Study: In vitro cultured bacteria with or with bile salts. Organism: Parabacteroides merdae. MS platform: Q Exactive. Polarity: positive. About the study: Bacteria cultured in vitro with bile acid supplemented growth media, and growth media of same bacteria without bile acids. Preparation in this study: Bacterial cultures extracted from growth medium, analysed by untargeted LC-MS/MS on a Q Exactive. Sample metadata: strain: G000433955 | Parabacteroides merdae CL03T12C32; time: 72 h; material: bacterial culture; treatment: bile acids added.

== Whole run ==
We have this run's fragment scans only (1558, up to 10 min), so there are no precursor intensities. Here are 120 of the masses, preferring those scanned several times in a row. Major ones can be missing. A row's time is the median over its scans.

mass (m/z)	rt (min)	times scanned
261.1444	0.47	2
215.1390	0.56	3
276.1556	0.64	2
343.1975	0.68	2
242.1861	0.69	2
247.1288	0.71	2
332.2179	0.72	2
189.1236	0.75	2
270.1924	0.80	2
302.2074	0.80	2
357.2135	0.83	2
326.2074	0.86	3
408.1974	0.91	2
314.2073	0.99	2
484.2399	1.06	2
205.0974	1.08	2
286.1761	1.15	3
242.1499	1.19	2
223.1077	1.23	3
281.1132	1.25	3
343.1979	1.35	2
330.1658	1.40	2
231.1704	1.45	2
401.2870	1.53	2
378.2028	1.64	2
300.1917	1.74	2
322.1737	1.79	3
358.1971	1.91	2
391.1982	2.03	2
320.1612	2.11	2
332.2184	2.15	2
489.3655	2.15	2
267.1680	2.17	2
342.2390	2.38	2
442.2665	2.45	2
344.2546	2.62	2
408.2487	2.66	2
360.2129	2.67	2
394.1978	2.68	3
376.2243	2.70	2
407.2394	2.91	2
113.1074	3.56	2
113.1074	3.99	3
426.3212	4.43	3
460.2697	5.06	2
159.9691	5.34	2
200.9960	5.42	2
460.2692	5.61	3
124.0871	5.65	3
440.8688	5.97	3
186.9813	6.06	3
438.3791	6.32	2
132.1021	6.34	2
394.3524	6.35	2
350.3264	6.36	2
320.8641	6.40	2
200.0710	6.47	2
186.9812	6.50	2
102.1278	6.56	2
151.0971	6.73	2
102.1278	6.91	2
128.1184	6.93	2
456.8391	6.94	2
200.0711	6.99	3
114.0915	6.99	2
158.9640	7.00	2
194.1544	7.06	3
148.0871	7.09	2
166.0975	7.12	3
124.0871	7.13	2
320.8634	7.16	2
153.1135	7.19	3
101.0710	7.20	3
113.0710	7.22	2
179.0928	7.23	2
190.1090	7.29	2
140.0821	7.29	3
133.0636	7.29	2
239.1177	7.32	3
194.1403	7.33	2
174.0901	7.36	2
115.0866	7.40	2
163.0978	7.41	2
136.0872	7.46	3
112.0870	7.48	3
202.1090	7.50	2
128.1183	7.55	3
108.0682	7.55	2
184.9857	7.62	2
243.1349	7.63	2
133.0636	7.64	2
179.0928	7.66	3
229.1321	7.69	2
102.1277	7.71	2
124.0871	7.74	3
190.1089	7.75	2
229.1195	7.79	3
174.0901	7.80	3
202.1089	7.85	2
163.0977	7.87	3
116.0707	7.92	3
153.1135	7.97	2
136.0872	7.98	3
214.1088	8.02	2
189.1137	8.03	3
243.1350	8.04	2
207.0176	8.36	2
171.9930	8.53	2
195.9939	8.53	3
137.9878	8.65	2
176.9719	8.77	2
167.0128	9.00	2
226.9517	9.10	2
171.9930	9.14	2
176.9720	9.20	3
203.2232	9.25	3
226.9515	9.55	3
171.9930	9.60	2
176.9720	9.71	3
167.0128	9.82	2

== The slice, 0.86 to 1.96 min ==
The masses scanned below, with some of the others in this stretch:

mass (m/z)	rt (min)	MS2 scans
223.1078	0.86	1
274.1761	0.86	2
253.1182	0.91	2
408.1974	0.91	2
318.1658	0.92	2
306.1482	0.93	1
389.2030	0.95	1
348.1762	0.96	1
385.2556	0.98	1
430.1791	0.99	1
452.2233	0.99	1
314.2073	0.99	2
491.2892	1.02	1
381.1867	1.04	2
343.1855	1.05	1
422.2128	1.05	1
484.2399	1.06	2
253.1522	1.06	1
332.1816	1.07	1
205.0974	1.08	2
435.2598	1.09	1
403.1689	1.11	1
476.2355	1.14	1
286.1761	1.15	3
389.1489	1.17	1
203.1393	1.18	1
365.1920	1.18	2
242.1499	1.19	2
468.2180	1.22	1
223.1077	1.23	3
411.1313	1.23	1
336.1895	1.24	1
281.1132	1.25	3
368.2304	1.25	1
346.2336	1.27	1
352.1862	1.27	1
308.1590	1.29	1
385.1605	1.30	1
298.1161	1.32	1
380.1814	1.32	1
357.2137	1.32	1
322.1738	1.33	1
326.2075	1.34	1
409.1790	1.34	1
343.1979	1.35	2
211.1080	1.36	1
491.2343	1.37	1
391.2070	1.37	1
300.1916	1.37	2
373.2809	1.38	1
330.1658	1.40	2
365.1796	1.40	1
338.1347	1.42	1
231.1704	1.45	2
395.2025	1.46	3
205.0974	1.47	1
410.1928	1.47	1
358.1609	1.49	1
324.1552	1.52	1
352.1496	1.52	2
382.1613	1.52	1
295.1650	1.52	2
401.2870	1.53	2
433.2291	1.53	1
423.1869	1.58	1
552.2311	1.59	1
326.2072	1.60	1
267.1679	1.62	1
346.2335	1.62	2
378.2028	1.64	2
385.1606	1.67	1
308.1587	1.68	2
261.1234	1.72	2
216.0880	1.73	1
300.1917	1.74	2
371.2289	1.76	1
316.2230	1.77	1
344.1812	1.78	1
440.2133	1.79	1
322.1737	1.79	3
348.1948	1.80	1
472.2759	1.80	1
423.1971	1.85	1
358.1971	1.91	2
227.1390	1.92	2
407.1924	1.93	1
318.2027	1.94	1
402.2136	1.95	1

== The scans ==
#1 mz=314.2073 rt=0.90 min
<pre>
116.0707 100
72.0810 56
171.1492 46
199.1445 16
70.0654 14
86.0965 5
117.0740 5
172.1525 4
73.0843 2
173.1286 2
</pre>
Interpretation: Assigned product ions: 199.1445 C10H19N2O2+, 171.1492 C9H19N2O+, 116.0707 C5H10NO2+, 86.0965 C5H12N+, 72.0810 C4H10N+, 70.0654 C4H8N+. Tentatively Val-Val-Pro, CC(C)C(N)C(=O)NC(C(=O)N1CCCC1C(=O)O)C(C)C or a related isomer (C15H27N3O4, [M+H]+). Estimated probability 0.61. Likely class: Carboxylic acids and derivatives.

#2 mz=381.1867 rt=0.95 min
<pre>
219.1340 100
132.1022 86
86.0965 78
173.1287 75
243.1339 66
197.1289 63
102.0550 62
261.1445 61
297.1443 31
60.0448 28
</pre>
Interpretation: Precursor loses C6H10O5 to 219.1340. Likely formula C15H28N2O9 ([M+H]+, ion C15H29N2O9+). Estimated probability 0.87.

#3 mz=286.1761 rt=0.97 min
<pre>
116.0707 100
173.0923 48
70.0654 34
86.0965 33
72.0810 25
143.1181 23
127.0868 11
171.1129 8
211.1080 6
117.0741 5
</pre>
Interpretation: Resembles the [M+H]+ spectrum of H-Gly-Gly-Pro-OH (NCC(=O)NCC(=O)N1CCCC1C(=O)O, m/z 230.1135); the precursor differs by +C4H8. 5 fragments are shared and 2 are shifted. So [M+H]+ of C13H23N3O4. The link is tentative.

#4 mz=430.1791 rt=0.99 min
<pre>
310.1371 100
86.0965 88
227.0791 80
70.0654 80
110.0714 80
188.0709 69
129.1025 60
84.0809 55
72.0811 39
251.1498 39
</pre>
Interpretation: Likely formula C16H29N3O9 ([M+Na]+, ion C16H29N3NaO9+). Another ion of the same compound would help confirm this. Estimated probability 0.71.

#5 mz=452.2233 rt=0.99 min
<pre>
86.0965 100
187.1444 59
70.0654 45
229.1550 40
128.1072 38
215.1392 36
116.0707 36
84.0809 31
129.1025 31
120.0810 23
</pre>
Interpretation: Ion formula probably C18H34N3O10+. Estimated probability 0.77.

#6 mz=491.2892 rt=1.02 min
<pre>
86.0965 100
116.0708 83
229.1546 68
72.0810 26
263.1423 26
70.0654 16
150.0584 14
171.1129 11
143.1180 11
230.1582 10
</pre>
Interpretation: Low-mass fragments fit 171.1129 C8H15N2O2+, 116.0708 C5H10NO2+, 86.0965 C5H12N+, 72.0810 C4H10N+, 70.0654 C4H8N+. Commonly read as 86.0965 (leucine or isoleucine immonium), 70.0654 (proline immonium), though other structures fit. Tentative formulas, best first: C22H43N4O6S+, score 0.26. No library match.

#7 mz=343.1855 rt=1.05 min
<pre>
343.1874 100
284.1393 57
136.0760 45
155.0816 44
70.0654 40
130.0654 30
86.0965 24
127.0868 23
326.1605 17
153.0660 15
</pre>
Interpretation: Precursor loses NH3 to 326.1605. Ion formula probably C16H27N2O6+. This scan alone may not settle the call. Estimated probability 0.75.

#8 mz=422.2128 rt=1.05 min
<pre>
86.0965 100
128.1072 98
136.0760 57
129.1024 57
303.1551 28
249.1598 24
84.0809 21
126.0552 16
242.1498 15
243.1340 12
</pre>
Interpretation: Precursor loses C6H12O6 to 242.1498. Ion formula probably C17H32N3O9+. This scan alone may not settle the call. Estimated probability 0.70.

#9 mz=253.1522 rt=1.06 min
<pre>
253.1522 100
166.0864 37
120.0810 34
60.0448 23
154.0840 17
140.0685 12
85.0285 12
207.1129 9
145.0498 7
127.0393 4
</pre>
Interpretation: Low-mass fragments fit 85.0285 C4H5O2+, 60.0448 C2H6NO+. No formula scored well. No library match.

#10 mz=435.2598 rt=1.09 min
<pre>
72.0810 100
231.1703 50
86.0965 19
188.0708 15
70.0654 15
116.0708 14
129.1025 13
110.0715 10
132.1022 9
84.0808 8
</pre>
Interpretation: Low-mass fragments fit 129.1025 C6H13N2O+, 116.0708 C5H10NO2+, 86.0965 C5H12N+, 72.0810 C4H10N+, 70.0654 C4H8N+. Commonly read as 86.0965 (leucine or isoleucine immonium), 70.0654 (proline immonium), though other structures fit. Tentative formulas, best first: C22H35N4O5+, score 0.45. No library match.

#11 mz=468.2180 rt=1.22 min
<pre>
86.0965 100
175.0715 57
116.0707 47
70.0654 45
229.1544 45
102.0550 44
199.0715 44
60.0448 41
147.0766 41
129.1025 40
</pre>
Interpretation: Fragments: 175.0715 C6H11N2O4+, 116.0707 C5H10NO2+, 86.0965 C5H12N+, 70.0654 C4H8N+. Likely formula C18H33N3O11 ([M+H]+, ion C18H34N3O11+). Estimated probability 0.81.

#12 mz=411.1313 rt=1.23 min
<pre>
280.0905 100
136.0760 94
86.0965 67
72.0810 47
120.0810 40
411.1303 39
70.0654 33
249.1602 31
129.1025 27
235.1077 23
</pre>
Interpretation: Ion formula probably C15H24N4NaO6S+. Estimated probability 0.64.
Chance of each structure for C15H24N4O6S [M+Na]+: CSCCC(NC(=O)C(CCC(N)=O)NC(=O)C1CCC(=O)N1)C(=O)O (in silico): 0.16; other: 0.84

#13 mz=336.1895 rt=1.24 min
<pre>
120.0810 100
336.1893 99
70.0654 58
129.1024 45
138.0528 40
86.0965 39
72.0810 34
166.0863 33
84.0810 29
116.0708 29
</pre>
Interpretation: Tentatively Pro-Val-Val, CC(C)C(NC(=O)C(NC(=O)C1CCCN1)C(C)C)C(=O)O or a related isomer (C15H27N3O4, [M+Na]+). Another ion of the same compound would help confirm this. Estimated probability 0.56.

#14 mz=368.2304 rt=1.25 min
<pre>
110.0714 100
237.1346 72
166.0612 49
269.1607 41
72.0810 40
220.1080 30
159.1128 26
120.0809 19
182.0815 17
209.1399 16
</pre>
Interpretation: Tentatively CC(C)CC(NC(=O)C(Cc1cnc[nH]1)NC(=O)C(N)C(C)C)C(=O)O or a related isomer (C17H29N5O4, [M+H]+). Estimated probability 0.52. Likely class: Polypeptides.
Chance of each structure for C17H29N5O4 [M+H]+: CCC(C)C(NC(=O)C(Cc1cnc[nH]1)NC(=O)C(N)C(C)C)C(=O)O: 0.12; CC(C)CC(NC(=O)C(Cc1cnc[nH]1)NC(=O)C(N)C(C)C)C(=O)O: 0.12; other: 0.76

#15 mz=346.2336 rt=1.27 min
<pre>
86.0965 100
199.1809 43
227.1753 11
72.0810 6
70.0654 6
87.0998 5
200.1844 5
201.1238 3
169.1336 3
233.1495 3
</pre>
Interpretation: Tentatively Leu-Leu-Thr, CC(C)CC(N)C(=O)NC(CC(C)C)C(=O)NC(C(=O)O)C(C)O or a related isomer (C16H31N3O5, [M+H]+). Estimated probability 0.51. Likely class: Polypeptides.

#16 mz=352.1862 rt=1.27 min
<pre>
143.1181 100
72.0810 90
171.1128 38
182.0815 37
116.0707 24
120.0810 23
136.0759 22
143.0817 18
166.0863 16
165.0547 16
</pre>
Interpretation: Tentatively Ala-Val-Tyr, CC(N)C(=O)NC(C(=O)NC(Cc1ccc(O)cc1)C(=O)O)C(C)C or a related isomer (C17H25N3O5, [M+H]+). Estimated probability 0.51. Likely class: Polypeptides.

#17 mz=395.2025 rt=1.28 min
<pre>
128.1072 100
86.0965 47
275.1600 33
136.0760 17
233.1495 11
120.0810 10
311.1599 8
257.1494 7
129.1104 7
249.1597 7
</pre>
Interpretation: Precursor loses C6H10O5 to 233.1495. Peaks explained: 275.1600 C12H23N2O5+, 128.1072 C7H14NO+, 86.0965 C5H12N+. Ion formula probably C16H31N2O9+. Estimated probability 0.64.

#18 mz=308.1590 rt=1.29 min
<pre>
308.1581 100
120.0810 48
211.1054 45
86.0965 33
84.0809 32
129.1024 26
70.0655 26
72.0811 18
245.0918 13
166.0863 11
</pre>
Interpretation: Assigned ions: 211.1054 C8H16N2NaO3+, 120.0810 C8H10N+, 86.0965 C5H12N+, 84.0809 C5H10N+. Likely formula C13H23N3O4 ([M+Na]+, ion C13H23N3NaO4+). Estimated probability 0.75.

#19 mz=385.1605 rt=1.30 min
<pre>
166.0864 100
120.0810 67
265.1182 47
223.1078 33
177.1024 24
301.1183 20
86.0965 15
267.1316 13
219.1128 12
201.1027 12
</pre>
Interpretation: Likely formula C17H24N2O8 ([M+H]+, ion C17H25N2O8+). Estimated probability 0.99. Likely class: Carboxylic acids and derivatives.
Chance of each structure for C17H24N2O8 [M+H]+: O=C(CNC1OC(CO)C(O)C(O)C1O)NC(Cc1ccccc1)C(=O)O (in silico): 0.15; NCC(=O)NC(Cc1ccccc1)C(=O)OC1OC(CO)C(O)C(O)C1O (in silico): 0.03; other: 0.82

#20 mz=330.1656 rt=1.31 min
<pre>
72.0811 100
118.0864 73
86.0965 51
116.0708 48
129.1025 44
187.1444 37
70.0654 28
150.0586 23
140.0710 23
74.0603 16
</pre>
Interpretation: Ion formula probably C14H24N3O6+. Estimated probability 0.78.

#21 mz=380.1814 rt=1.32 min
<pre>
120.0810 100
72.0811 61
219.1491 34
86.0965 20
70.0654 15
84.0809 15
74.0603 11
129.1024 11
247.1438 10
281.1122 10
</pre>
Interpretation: Assigned product ions: 219.1491 C13H19N2O+, 120.0810 C8H10N+, 86.0965 C5H12N+, 84.0809 C5H10N+, 72.0811 C4H10N+, 70.0654 C4H8N+. Likely Val-Phe-Asp, CC(C)C(N)C(=O)NC(Cc1ccccc1)C(=O)NC(CC(=O)O)C(=O)O or a close isomer (C18H25N3O6, [M+H]+). Estimated probability 0.70. Likely class: Polypeptides.

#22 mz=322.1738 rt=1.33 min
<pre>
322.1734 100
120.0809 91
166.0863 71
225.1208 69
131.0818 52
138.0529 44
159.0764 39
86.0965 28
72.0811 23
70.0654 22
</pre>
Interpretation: Likely formula C14H25N3O4 ([M+Na]+, ion C14H25N3NaO4+). This scan alone may not settle the call. Estimated probability 0.85.

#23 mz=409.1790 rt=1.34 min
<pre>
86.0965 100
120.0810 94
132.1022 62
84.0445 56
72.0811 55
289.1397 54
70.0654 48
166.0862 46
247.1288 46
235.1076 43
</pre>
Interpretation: Low-mass fragments fit 132.1022 C6H14NO2+, 120.0810 C8H10N+, 86.0965 C5H12N+, 84.0445 C4H6NO+, 72.0811 C4H10N+. Commonly read as 120.0810 (phenylalanine immonium), 86.0965 (leucine or isoleucine immonium), 84.0445 (glutamate or glutamine fragment), though other structures fit. Tentative formulas, best first: C20H29N2O5S+, score 0.72. If right, neutral C20H28N2O5S, [M+H]+. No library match.

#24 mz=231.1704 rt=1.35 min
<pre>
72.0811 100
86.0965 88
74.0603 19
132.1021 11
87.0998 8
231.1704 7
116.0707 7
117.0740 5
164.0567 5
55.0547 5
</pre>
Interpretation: Likely formula C11H22N2O3 ([M+H]+, ion C11H23N2O3+). Estimated probability 0.95. Likely class: Carboxylic acids and derivatives.
Chance of each structure for C11H22N2O3 [M+H]+: Valylleucine, CC(C)CC(NC(=O)C(N)C(C)C)C(=O)O: 0.13; ValylIsoleucine, CCC(C)C(NC(=O)C(N)C(C)C)C(=O)O: 0.09; other: 0.78

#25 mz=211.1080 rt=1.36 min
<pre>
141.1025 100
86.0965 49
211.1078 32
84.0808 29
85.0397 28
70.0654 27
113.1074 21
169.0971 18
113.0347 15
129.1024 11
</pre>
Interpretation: Precursor loses C2H2O to 169.0971. Peaks explained: 141.1025 C7H13N2O+, 86.0965 C5H12N+, 85.0397 C3H5N2O+, 84.0808 C5H10N+. Ion formula probably C10H15N2O3+. Estimated probability 0.51.

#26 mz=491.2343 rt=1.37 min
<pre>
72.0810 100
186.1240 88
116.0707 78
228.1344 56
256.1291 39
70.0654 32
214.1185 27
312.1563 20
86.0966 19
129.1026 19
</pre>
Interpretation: Ion formula probably C20H35N4O10+. Another ion of the same compound would help confirm this. Estimated probability 0.57.

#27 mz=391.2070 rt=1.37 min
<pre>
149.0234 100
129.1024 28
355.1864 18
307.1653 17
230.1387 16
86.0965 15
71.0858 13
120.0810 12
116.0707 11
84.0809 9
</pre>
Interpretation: Precursor loses 2 H2O to 355.1864. Ion formula probably C17H31N2O8+. This spectrum alone may not be enough to confirm it. Estimated probability 0.65.

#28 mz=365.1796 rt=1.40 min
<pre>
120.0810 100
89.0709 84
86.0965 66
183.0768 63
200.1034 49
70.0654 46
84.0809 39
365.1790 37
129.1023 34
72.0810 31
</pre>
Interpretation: Likely formula C15H26N4O5 ([M+Na]+, ion C15H26N4NaO5+). Another ion of the same compound would help confirm this. Estimated probability 0.92.

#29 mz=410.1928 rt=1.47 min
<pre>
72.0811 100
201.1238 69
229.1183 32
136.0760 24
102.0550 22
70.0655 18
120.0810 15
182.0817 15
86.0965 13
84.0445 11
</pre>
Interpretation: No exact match. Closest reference: Glu-Val-Phe, CC(C)C(NC(=O)C(N)CCC(=O)O)C(=O)NC(Cc1ccccc1)C(=O)O ([M+H]+ 394.1973), shifted by +15.9949 (+O). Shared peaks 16, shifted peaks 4. Likely C19H27N3O7, observed as [M+H]+. The formula is firmer than the structure.

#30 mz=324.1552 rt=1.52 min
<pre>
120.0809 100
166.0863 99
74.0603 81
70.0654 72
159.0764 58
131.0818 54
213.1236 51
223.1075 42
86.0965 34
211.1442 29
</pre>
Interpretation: Fragment formulas: 166.0863 C9H12NO2+, 120.0809 C8H10N+. Likely Thr-Gly-Phe, CC(O)C(N)C(=O)NCC(=O)NC(Cc1ccccc1)C(=O)O or a close isomer (C15H21N3O5, [M+H]+). Estimated probability 0.73.

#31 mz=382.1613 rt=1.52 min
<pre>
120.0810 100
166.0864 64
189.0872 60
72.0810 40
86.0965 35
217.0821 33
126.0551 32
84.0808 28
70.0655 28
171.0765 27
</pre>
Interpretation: Fragment formulas: 189.0872 C7H13N2O4+, 166.0864 C9H12NO2+, 120.0810 C8H10N+, 72.0810 C4H10N+. Likely formula C17H23N3O7 ([M+H]+, ion C17H24N3O7+). Estimated probability 0.97.
Chance of each structure for C17H23N3O7 [M+H]+: Ser-Glu-Phe, NC(CO)C(=O)NC(CCC(=O)O)C(=O)NC(Cc1ccccc1)C(=O)O: 0.48; other: 0.52

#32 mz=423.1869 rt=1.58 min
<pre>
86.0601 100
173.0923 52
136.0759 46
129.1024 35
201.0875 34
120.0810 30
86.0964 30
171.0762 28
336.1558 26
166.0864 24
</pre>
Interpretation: Likely formula C19H26N4O7 ([M+H]+, ion C19H27N4O7+). Estimated probability 0.98.
Chance of each structure for C19H26N4O7 [M+H]+: NC(CO)C(=O)N1CC(O)CC1C(=O)NCC(=O)NC(Cc1ccccc1)C(=O)O (in silico): 0.15; other: 0.85

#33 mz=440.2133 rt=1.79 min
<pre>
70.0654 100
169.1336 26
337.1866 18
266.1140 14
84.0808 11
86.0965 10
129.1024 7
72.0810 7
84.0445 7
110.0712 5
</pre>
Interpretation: Likely formula C19H29N5O7 ([M+H]+, ion C19H30N5O7+). Estimated probability 0.95. Likely class: Polypeptides.
Chance of each structure for C19H29N5O7 [M+H]+: CC(C)C(NC(=O)C1CCCN1C(=O)CNC(=O)C1CCC(=O)N1)C(=O)NCC(=O)O (in silico): 0.22; other: 0.78

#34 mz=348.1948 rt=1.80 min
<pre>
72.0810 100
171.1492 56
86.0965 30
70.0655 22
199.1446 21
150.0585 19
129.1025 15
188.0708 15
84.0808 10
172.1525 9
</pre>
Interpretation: Tentatively Val-Val-Met, CSCCC(NC(=O)C(NC(=O)C(N)C(C)C)C(C)C)C(=O)O or a related isomer (C15H29N3O4S, [M+H]+). Estimated probability 0.54.

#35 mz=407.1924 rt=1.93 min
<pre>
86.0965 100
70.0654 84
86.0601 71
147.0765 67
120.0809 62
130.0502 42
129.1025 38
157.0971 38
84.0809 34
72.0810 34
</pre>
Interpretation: Likely formula C19H26N4O6 ([M+H]+, ion C19H27N4O6+). Estimated probability 0.94.
Chance of each structure for C19H26N4O6 [M+H]+: CC(N)C(=O)N1CC(O)CC1C(=O)NCC(=O)NC(Cc1ccccc1)C(=O)O (in silico): 0.16; other: 0.84

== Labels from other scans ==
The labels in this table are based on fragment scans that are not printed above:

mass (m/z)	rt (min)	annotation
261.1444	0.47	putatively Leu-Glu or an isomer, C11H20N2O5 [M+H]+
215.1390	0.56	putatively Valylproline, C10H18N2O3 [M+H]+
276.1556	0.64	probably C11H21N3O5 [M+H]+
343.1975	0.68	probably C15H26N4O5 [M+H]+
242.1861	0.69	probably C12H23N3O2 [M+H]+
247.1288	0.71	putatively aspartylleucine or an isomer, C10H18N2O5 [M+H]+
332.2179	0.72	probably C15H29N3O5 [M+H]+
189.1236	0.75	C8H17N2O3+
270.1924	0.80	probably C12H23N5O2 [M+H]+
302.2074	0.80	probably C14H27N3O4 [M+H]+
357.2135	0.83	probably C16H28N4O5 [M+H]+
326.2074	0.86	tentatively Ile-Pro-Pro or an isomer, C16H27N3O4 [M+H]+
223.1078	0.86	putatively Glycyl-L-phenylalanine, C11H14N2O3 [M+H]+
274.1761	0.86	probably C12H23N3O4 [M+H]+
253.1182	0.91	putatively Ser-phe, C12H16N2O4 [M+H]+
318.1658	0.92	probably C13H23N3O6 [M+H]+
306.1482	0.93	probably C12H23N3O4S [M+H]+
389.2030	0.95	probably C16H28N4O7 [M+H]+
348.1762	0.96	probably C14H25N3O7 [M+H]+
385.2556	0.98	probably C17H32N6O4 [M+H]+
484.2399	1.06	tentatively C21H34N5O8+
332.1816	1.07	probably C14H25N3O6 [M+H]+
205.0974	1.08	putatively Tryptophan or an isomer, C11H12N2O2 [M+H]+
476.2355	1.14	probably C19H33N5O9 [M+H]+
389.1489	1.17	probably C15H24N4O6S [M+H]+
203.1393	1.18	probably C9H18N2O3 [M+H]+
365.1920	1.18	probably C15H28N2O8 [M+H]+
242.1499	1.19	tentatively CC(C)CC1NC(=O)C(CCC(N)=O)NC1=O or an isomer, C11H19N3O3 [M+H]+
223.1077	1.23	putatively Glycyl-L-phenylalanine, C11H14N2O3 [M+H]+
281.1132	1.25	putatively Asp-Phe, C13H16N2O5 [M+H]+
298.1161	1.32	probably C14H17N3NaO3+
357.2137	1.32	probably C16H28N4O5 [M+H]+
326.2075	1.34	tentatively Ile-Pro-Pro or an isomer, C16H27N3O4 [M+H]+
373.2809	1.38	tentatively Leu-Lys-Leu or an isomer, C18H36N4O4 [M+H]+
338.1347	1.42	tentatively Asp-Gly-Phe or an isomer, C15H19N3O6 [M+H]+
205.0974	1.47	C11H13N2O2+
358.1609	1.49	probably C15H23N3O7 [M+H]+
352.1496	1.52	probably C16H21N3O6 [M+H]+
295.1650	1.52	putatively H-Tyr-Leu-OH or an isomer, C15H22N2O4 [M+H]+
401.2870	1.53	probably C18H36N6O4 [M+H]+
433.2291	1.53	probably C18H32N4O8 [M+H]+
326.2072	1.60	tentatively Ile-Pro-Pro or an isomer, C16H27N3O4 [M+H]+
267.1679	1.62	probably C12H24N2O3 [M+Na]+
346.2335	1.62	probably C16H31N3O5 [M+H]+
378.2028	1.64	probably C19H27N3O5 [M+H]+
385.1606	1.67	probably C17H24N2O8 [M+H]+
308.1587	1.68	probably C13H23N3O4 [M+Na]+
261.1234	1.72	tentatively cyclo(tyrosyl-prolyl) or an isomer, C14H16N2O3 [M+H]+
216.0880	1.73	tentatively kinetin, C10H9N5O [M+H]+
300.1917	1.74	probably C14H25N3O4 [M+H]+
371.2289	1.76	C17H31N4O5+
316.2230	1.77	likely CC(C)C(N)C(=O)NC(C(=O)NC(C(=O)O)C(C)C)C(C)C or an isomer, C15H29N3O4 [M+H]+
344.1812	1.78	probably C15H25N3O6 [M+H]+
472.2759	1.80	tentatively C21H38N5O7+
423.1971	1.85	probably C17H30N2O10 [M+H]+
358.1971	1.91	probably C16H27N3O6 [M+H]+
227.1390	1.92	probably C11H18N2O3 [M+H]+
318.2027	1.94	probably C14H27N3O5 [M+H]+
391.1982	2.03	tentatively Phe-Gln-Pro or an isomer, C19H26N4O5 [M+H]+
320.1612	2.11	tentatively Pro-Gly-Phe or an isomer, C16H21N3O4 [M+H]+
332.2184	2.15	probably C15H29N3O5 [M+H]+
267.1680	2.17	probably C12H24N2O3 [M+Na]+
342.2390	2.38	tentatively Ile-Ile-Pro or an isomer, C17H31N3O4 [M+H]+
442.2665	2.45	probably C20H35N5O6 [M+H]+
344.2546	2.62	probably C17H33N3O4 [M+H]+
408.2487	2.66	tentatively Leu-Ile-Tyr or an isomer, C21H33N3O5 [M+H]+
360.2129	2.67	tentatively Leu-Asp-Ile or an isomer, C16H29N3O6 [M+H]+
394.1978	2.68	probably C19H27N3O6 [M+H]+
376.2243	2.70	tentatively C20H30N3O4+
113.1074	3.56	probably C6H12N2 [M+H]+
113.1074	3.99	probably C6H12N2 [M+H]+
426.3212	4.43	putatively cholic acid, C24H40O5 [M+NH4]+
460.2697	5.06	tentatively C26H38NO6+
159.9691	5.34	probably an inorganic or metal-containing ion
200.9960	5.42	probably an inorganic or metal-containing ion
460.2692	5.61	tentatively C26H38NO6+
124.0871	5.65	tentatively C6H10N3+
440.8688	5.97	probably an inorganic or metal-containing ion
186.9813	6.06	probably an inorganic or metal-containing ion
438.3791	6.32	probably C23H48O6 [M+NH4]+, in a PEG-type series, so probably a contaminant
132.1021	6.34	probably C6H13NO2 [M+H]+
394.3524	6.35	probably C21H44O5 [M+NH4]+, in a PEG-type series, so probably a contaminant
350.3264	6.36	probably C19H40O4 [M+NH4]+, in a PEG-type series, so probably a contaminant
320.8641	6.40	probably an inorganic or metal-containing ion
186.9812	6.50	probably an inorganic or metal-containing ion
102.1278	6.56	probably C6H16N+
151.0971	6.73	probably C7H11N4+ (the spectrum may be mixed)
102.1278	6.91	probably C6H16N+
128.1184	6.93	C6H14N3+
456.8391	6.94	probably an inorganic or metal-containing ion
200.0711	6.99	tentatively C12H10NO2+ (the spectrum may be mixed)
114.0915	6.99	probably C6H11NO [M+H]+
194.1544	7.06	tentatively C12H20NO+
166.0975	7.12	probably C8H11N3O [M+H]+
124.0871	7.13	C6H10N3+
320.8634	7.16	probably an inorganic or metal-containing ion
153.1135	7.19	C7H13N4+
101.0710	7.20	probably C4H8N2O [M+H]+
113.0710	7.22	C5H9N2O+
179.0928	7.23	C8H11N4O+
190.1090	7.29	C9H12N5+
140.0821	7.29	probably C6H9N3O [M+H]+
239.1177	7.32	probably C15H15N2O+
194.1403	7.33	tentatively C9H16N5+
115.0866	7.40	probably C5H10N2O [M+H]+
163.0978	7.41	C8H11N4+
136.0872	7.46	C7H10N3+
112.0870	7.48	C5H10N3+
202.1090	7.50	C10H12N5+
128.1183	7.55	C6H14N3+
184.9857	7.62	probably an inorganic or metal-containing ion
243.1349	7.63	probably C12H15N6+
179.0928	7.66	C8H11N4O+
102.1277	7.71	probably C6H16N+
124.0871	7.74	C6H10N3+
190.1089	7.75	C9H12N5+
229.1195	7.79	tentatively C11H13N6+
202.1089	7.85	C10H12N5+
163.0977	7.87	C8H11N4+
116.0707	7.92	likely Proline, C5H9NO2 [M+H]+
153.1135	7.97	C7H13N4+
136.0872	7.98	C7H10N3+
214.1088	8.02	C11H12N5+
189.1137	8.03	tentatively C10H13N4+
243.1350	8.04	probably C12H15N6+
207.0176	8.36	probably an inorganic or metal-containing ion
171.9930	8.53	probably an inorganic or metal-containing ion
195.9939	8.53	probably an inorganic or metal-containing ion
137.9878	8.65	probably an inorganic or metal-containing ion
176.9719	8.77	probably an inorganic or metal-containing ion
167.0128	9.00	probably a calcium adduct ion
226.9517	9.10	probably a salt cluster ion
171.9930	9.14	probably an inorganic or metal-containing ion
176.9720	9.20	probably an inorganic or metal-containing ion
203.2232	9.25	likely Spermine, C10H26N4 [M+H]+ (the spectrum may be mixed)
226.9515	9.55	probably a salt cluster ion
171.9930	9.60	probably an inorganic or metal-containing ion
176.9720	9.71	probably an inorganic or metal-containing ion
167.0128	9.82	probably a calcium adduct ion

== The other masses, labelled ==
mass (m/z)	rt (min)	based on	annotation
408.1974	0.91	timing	probably [M+H]+ of the molecule that gives 430.1791 (C16H29N3O9)
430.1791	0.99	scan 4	probably C16H29N3O9 [M+Na]+
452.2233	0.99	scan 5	tentatively C18H34N3O10+
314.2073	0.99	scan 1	tentatively Val-Val-Pro or an isomer, C15H27N3O4 [M+H]+
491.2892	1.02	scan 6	unassigned
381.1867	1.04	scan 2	probably C15H28N2O9 [M+H]+
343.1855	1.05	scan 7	tentatively C16H27N2O6+
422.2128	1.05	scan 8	tentatively C17H32N3O9+
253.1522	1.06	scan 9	unassigned
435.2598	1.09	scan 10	unassigned
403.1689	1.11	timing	probably [M+Na]+ of the molecule that gives 381.1867 (C15H28N2O9)
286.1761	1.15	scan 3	probably C13H23N3O4 [M+H]+
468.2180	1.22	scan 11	probably C18H33N3O11 [M+H]+
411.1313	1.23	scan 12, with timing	probably [M+Na]+ of the molecule that gives 389.1489 (C15H24N4O6S)
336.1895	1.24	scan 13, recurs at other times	tentatively Pro-Val-Val or an isomer, C15H27N3O4 [M+Na]+ (perhaps background, or a peak's tail)
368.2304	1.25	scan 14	tentatively CC(C)CC(NC(=O)C(Cc1cnc[nH]1)NC(=O)C(N)C(C)C)C(=O)O or an isomer, C17H29N5O4 [M+H]+
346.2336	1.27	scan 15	tentatively Leu-Leu-Thr or an isomer, C16H31N3O5 [M+H]+
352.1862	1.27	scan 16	tentatively Ala-Val-Tyr or an isomer, C17H25N3O5 [M+H]+
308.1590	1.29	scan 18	probably C13H23N3O4 [M+Na]+
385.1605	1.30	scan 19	probably C17H24N2O8 [M+H]+
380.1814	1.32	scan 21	likely Val-Phe-Asp or an isomer, C18H25N3O6 [M+H]+
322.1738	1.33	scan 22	probably C14H25N3O4 [M+Na]+
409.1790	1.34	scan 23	unassigned
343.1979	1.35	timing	probably [M+H]+ of the molecule that gives 365.1796 (C15H26N4O5)
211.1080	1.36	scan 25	tentatively C10H15N2O3+
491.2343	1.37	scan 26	tentatively C20H35N4O10+
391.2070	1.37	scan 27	tentatively C17H31N2O8+
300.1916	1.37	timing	probably [M+H]+ of the molecule that gives 322.1738 (C14H25N3O4)
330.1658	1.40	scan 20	tentatively C14H24N3O6+
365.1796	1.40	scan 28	probably C15H26N4O5 [M+Na]+
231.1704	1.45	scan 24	probably C11H22N2O3 [M+H]+
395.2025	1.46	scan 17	tentatively C16H31N2O9+
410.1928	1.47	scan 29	probably C19H27N3O7 [M+H]+
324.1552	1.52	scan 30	likely Thr-Gly-Phe or an isomer, C15H21N3O5 [M+H]+
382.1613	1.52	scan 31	probably C17H23N3O7 [M+H]+
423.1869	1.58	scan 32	probably C19H26N4O7 [M+H]+
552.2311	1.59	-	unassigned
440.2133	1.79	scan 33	probably C19H29N5O7 [M+H]+
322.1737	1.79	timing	probably [M+Na]+ of the molecule that gives 300.1917 (C14H25N3O4)
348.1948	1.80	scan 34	tentatively Val-Val-Met or an isomer, C15H29N3O4S [M+H]+
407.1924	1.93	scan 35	probably C19H26N4O6 [M+H]+
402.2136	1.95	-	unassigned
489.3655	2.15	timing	probably [2M+H]+ of the molecule that gives 267.1680 (C12H24N2O3)
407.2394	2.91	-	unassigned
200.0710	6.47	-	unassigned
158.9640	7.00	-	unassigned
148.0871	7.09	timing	probably [M+H-H2O]+ of the molecule that gives 166.0975 (C8H11N3O)
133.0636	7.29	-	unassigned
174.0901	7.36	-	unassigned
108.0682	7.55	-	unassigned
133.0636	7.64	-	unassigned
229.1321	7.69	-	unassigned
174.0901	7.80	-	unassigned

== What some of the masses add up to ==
- At 0.99 min, 2 masses probably come from one molecule, C16H29N3O9: 430.1791 [M+Na]+ and 408.1974 [M+H]+.
- At 1.04 min, 2 masses probably come from one molecule, C15H28N2O9: 381.1867 [M+H]+ and 403.1689 [M+Na]+.
- At 1.17 min, 2 masses probably come from one molecule, C15H24N4O6S: 389.1489 [M+H]+ and 411.1313 [M+Na]+.
- At 1.33 min, 2 masses probably come from one molecule, C14H25N3O4: 322.1738 [M+Na]+ and 300.1916 [M+H]+.
- At 1.40 min, 2 masses probably come from one molecule, C15H26N4O5: 365.1796 [M+Na]+ and 343.1979 [M+H]+.
- At 1.74 min, 2 masses probably come from one molecule, C14H25N3O4: 300.1917 [M+H]+ and 322.1737 [M+Na]+.
- At 2.17 min, 2 masses probably come from one molecule, C12H24N2O3: 267.1680 [M+Na]+ and 489.3655 [2M+H]+.
- At 7.12 min, 2 masses probably come from one molecule, C8H11N3O: 166.0975 [M+H]+ and 148.0871 [M+H-H2O]+.